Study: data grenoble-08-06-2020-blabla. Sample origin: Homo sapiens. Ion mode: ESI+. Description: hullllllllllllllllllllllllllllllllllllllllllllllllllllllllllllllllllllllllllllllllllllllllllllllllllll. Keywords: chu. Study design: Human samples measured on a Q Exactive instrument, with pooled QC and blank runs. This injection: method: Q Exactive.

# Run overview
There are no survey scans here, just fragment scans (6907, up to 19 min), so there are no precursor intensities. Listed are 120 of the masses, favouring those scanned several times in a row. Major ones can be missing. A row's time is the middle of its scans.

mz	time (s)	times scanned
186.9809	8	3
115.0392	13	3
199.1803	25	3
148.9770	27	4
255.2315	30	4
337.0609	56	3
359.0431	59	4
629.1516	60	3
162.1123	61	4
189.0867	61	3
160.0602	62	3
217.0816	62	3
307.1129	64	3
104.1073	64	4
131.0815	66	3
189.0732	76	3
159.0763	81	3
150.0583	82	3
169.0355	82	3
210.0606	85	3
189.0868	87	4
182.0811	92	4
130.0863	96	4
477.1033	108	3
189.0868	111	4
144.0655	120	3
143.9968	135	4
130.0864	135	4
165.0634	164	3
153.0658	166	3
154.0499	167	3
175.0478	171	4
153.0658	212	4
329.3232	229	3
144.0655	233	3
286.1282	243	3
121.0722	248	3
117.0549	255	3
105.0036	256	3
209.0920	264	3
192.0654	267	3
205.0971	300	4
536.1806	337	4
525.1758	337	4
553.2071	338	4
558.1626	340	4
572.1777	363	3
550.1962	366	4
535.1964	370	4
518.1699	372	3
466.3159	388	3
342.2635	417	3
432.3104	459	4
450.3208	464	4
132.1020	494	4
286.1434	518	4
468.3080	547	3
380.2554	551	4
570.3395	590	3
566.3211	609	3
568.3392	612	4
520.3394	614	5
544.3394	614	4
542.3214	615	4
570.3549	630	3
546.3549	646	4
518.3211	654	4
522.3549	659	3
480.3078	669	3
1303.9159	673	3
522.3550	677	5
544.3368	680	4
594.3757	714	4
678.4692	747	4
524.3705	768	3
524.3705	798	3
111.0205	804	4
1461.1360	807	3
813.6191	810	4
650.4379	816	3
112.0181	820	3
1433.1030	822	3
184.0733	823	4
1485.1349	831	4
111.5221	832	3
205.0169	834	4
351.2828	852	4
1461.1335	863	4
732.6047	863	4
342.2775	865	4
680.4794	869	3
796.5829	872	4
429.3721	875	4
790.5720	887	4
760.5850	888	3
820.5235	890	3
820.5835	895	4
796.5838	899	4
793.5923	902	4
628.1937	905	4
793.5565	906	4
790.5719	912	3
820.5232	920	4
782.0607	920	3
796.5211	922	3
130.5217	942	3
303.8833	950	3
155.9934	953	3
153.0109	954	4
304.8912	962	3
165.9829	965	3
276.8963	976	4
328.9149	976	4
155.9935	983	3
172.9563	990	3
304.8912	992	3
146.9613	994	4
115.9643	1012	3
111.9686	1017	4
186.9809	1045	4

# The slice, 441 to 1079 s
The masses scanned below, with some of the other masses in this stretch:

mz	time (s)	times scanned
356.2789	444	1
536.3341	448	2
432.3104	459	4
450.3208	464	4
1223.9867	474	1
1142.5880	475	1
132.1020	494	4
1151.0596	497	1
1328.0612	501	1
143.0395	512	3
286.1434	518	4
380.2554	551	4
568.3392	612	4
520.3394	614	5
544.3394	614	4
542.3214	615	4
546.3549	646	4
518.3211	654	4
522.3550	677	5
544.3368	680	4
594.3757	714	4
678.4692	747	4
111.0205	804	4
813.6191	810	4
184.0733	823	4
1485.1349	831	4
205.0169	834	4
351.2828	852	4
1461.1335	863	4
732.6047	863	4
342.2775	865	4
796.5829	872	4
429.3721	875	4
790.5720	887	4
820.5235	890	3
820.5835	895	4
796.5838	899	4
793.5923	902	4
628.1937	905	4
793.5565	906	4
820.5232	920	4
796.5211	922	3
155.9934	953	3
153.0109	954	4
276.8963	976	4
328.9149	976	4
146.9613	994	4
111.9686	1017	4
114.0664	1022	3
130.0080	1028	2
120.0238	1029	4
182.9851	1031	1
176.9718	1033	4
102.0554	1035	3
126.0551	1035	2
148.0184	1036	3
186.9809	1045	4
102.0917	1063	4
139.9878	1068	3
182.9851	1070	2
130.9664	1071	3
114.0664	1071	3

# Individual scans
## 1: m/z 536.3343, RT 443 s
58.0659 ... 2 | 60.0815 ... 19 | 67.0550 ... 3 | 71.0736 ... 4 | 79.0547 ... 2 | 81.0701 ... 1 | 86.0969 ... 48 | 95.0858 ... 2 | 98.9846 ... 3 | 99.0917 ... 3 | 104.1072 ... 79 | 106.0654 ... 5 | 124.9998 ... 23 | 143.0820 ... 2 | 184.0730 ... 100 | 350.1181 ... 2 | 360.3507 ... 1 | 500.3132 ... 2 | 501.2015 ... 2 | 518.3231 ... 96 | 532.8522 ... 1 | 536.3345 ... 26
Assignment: A weak lead: LPC 18:2;O, C26H50NO8P, [M+H]+.
Peak assignments: 536.3345: C26H51NO8P+ precursor | 184.0730: C5H15NO4P+ | 124.9998: C2H6O4P+ | 106.0654: C7H8N+ | 104.1072: C5H14NO+ | 86.0969: C5H12N+ | 60.0815: C3H10N+

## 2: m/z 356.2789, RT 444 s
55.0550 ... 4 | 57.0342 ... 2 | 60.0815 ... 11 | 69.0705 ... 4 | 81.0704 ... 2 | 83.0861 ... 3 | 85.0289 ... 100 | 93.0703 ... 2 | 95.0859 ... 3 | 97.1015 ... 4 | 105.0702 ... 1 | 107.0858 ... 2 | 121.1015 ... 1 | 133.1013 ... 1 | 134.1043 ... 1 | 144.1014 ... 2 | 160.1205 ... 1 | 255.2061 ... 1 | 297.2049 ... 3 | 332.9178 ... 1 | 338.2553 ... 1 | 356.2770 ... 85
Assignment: Candidate ion formulas, none certain: C20H38NO4+ 0.67. Under C20H38NO4+: fragment formulas: 85.0289 C4H5O2+, 69.0705 C5H9+, 60.0815 C3H10N+. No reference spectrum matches.

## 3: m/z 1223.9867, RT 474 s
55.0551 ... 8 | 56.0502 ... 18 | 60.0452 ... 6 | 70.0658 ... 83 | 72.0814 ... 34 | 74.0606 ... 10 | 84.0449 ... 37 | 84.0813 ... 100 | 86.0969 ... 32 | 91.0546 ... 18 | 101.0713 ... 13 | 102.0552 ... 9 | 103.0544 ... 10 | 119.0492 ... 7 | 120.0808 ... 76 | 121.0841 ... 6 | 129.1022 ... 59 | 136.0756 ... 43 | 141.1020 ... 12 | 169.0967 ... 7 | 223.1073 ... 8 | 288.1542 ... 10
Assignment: Fragments with one fitting formula: 136.0756 C8H10NO+, 129.1022 C6H13N2O+, 120.0808 C8H10N+, 103.0544 C8H7+, 102.0552 C4H8NO2+, 101.0713 C4H9N2O+, 91.0546 C7H7+, 86.0969 C5H12N+, 84.0813 C5H10N+, 84.0449 C4H6NO+, 74.0606 C3H8NO+, 72.0814 C4H10N+, 70.0658 C4H8N+. Often a marker: 136.0756 (tyrosine immonium), 120.0808 (phenylalanine immonium), 91.0546 (benzyl or tropylium); isomers are possible. No confident formula. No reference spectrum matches.

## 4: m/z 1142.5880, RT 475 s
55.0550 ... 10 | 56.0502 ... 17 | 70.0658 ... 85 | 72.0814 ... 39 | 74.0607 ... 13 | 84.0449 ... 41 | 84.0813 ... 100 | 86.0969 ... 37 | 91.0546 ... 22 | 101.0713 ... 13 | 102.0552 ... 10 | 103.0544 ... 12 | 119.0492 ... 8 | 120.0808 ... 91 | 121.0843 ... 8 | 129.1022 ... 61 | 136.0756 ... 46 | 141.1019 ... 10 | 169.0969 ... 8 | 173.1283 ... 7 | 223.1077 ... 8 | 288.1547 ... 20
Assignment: Fragments with one fitting formula: 136.0756 C8H10NO+, 129.1022 C6H13N2O+, 120.0808 C8H10N+, 103.0544 C8H7+, 102.0552 C4H8NO2+, 101.0713 C4H9N2O+, 91.0546 C7H7+, 86.0969 C5H12N+, 84.0813 C5H10N+, 84.0449 C4H6NO+, 74.0607 C3H8NO+, 72.0814 C4H10N+, 70.0658 C4H8N+. Often a marker: 136.0756 (tyrosine immonium), 120.0808 (phenylalanine immonium), 91.0546 (benzyl or tropylium); isomers are possible. No confident formula. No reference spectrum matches.

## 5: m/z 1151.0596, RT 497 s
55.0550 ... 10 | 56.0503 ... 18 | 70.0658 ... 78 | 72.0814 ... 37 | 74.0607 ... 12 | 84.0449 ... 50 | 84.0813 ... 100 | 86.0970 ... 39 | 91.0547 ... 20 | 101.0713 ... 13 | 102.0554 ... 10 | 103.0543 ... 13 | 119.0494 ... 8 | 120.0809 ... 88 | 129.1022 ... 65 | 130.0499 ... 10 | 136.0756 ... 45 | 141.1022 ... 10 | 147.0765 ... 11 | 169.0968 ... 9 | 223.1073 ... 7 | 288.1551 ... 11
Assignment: Fragments with one fitting formula: 147.0765 C5H11N2O3+, 141.1022 C7H13N2O+, 136.0756 C8H10NO+, 130.0499 C5H8NO3+, 129.1022 C6H13N2O+, 120.0809 C8H10N+, 103.0543 C8H7+, 102.0554 C4H8NO2+, 101.0713 C4H9N2O+, 91.0547 C7H7+, 86.0970 C5H12N+, 84.0813 C5H10N+, 84.0449 C4H6NO+, 74.0607 C3H8NO+, 72.0814 C4H10N+, 70.0658 C4H8N+. Often a marker: 136.0756 (tyrosine immonium), 120.0809 (phenylalanine immonium), 91.0547 (benzyl or tropylium); isomers are possible. No confident formula. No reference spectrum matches.

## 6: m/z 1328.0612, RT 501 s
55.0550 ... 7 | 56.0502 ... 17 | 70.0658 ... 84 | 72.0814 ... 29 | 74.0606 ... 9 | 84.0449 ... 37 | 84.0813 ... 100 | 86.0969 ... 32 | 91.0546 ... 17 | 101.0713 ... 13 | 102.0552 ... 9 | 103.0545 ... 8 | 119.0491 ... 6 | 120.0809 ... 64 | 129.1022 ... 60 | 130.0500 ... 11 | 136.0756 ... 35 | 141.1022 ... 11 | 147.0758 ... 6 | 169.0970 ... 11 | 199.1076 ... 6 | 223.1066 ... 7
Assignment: Fragments with one fitting formula: 141.1022 C7H13N2O+, 136.0756 C8H10NO+, 130.0500 C5H8NO3+, 129.1022 C6H13N2O+, 120.0809 C8H10N+, 119.0491 C8H7O+, 103.0545 C8H7+, 102.0552 C4H8NO2+, 101.0713 C4H9N2O+, 91.0546 C7H7+, 86.0969 C5H12N+, 84.0813 C5H10N+, 84.0449 C4H6NO+, 74.0606 C3H8NO+, 72.0814 C4H10N+, 70.0658 C4H8N+. Often a marker: 136.0756 (tyrosine immonium), 120.0809 (phenylalanine immonium), 91.0546 (benzyl or tropylium); isomers are possible. No confident formula. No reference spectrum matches.

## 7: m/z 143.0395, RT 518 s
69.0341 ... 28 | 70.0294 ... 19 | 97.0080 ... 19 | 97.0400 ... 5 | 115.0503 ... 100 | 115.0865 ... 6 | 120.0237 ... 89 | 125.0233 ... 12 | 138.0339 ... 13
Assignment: Fragments with one fitting formula: 70.0294 C3H4NO+, 69.0341 C4H5O+. No confident formula. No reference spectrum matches.

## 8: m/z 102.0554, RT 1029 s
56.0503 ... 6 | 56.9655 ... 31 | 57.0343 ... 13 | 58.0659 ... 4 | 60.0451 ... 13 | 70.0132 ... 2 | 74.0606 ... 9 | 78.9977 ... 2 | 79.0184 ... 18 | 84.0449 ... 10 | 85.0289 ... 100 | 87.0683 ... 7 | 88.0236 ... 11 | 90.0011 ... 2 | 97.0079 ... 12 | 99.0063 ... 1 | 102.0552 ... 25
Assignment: Ion C4H8NO2+, likely [M+H]+ of C4H7NO2; structure open.
Structure candidates for C4H7NO2 [M+H]+, most likely first: Acetoacetamide, CC(=O)CC(N)=O: 17% | something else: 83%
Peak assignments: 102.0552: C4H8NO2+ precursor | 85.0289: C4H5O2+ loss of NH3 | 84.0449: C4H6NO+ loss of H2O | 74.0606: C3H8NO+ loss of CO | 60.0451: C2H6NO+ loss of C2H2O | 57.0343: C3H5O+ loss of CH3NO | 56.0503: C3H6N+ loss of CH2O2

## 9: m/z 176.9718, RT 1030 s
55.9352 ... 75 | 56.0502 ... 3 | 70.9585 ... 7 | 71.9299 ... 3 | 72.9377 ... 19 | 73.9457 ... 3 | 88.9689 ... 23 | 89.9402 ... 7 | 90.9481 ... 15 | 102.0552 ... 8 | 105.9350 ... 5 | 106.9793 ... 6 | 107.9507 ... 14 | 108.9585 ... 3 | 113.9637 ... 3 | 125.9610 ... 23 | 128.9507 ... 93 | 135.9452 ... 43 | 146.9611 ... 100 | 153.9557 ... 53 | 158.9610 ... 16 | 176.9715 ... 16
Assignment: Reads as inorganic or metal-containing ion.

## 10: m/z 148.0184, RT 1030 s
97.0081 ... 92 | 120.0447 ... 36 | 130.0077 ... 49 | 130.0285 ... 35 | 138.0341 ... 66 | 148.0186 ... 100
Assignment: Reads as metal adduct ion.

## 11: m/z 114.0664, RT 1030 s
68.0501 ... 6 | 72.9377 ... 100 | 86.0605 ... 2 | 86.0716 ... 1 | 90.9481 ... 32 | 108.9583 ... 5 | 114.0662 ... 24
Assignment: Ion formula probably C4H8N3O+. This scan alone may not settle the call. Some main peaks are unassigned, so the spectrum may be mixed.

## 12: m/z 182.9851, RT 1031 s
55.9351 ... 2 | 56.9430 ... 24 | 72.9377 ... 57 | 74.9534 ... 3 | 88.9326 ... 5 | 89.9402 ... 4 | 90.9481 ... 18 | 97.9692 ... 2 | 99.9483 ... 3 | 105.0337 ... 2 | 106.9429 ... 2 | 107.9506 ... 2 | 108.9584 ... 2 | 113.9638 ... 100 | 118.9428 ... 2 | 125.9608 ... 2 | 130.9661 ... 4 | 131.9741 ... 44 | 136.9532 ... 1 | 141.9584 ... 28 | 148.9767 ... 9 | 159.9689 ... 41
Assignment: Reads as inorganic or metal-containing ion.

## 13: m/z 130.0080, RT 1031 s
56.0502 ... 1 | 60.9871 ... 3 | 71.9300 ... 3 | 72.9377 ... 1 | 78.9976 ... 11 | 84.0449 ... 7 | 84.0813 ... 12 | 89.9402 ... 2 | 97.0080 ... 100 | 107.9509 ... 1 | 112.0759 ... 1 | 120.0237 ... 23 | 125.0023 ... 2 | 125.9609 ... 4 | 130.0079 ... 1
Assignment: Probably not a sample metabolite as such: aluminium adduct ion, AlC3H5NO3+.

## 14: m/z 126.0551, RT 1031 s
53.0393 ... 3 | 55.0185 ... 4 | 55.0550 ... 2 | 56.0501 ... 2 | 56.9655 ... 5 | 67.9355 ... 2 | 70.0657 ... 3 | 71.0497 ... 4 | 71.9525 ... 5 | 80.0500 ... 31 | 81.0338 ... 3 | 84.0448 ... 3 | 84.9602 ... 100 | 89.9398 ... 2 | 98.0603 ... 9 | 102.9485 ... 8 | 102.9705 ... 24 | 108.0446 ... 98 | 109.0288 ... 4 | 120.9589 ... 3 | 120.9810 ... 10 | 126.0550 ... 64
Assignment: Ion C6H8NO2+, likely [M+H]+ of C6H7NO2; structure open.

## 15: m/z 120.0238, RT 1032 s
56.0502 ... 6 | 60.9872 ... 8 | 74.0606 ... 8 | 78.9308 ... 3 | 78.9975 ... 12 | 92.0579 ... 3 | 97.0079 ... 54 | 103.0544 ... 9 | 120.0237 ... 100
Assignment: No confident formula. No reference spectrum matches.

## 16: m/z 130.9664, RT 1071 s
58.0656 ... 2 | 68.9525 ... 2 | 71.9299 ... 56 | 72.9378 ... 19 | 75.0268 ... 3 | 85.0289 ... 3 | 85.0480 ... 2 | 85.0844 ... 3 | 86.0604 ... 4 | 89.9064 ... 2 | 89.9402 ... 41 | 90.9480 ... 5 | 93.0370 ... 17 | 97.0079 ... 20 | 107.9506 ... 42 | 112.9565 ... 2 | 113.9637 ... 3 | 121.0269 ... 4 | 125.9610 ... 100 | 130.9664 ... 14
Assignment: Reads as inorganic or metal-containing ion.

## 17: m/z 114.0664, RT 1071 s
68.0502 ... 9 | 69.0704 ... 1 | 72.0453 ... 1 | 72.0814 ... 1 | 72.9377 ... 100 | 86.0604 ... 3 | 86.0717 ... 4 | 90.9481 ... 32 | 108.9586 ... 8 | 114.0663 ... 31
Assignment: Ion formula probably C4H8N3O+. This scan alone may not settle the call. Some main peaks are unassigned, so the spectrum may be mixed.

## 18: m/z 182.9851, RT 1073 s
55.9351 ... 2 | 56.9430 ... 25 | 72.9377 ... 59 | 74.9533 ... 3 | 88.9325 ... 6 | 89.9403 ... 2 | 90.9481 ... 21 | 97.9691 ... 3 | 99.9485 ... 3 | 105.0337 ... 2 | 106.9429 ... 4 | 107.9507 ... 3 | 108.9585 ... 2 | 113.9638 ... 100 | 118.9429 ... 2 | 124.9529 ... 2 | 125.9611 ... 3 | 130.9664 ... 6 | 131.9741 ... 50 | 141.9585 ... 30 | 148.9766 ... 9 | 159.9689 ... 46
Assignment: Reads as inorganic or metal-containing ion.

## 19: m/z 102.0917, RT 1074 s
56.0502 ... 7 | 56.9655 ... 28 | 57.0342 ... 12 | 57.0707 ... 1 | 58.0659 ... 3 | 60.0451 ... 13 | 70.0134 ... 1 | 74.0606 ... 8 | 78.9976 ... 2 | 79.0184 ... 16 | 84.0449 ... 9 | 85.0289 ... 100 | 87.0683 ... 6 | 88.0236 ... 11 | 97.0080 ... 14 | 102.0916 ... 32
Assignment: Ion formula probably C5H12NO+. Some main peaks are unassigned, so the spectrum may be mixed.

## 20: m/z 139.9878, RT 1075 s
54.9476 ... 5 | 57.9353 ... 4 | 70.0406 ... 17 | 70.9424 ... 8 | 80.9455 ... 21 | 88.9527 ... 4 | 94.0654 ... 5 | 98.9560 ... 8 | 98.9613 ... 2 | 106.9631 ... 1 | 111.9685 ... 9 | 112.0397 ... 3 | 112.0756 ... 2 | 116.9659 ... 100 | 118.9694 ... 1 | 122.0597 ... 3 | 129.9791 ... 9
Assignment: Reads as inorganic or metal-containing ion.

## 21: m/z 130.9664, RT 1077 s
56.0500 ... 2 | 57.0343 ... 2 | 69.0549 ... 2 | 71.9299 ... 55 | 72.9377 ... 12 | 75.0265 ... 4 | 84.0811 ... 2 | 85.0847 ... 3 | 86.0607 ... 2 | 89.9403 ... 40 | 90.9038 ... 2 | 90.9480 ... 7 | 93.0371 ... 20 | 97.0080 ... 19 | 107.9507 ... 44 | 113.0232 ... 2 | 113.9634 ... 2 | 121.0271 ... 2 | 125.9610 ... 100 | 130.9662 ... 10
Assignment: Reads as inorganic or metal-containing ion.

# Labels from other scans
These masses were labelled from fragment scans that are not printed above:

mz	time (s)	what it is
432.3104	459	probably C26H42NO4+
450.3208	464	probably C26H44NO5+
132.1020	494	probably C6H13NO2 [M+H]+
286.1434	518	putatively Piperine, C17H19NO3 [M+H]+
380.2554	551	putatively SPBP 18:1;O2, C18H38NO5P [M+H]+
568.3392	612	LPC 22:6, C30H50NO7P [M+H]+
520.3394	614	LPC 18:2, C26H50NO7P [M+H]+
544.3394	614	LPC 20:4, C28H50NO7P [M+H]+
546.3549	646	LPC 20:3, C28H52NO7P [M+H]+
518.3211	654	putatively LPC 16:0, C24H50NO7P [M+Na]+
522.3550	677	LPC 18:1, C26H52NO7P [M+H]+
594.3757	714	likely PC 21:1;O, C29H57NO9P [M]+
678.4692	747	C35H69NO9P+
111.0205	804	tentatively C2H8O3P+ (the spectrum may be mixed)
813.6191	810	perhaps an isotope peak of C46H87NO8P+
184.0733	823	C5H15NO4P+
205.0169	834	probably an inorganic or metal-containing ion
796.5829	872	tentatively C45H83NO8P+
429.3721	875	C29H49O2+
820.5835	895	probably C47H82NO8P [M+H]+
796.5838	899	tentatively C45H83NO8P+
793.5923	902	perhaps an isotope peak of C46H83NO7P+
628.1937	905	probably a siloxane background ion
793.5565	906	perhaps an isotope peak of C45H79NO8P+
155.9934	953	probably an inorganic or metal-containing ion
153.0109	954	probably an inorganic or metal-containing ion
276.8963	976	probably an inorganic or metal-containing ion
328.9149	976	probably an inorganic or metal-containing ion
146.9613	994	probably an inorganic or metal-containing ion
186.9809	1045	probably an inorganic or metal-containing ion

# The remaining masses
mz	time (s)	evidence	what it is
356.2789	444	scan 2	unlabelled
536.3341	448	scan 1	tentatively LPC 18:2;O, C26H50NO8P [M+H]+
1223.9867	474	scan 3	unlabelled
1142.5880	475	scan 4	unlabelled
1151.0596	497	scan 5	unlabelled
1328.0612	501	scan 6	unlabelled
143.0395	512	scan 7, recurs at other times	unlabelled (perhaps background, or a peak's tail)
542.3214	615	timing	probably [M+Na]+ of the molecule that gives 520.3394 (LPC 18:2)
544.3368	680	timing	probably [M+Na]+ of the molecule that gives 522.3550 (LPC 18:1)
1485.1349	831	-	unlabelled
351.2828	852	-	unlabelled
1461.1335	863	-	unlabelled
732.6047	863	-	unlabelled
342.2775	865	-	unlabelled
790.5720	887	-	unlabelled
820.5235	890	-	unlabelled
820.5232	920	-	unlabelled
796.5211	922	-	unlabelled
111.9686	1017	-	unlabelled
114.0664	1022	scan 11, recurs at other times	tentatively C4H8N3O+ (the spectrum may be mixed) (perhaps background, or a peak's tail)
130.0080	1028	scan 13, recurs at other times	probably an aluminium adduct ion (perhaps background, or a peak's tail)
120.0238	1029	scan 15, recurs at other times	unlabelled (perhaps background, or a peak's tail)
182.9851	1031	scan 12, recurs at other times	probably an inorganic or metal-containing ion (perhaps background, or a peak's tail)
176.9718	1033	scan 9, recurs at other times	probably an inorganic or metal-containing ion (perhaps background, or a peak's tail)
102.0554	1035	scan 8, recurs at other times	probably C4H7NO2 [M+H]+ (perhaps background, or a peak's tail)
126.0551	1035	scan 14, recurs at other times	probably C6H7NO2 [M+H]+ (perhaps background, or a peak's tail)
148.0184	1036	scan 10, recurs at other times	probably a metal adduct ion (perhaps background, or a peak's tail)
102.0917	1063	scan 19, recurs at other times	tentatively C5H12NO+ (the spectrum may be mixed) (perhaps background, or a peak's tail)
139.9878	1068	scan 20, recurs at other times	probably an inorganic or metal-containing ion (perhaps background, or a peak's tail)
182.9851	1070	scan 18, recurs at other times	probably an inorganic or metal-containing ion (perhaps background, or a peak's tail)
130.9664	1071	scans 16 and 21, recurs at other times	probably an inorganic or metal-containing ion (perhaps background, or a peak's tail)
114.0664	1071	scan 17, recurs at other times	tentatively C4H8N3O+ (the spectrum may be mixed) (perhaps background, or a peak's tail)

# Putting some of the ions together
- At 614 s, 2 masses probably come from one molecule, LPC 18:2 (C26H50NO7P): 520.3394 [M+H]+ and 542.3214 [M+Na]+.
- At 677 s, 2 masses probably come from one molecule, LPC 18:1 (C26H52NO7P): 522.3550 [M+H]+ and 544.3368 [M+Na]+.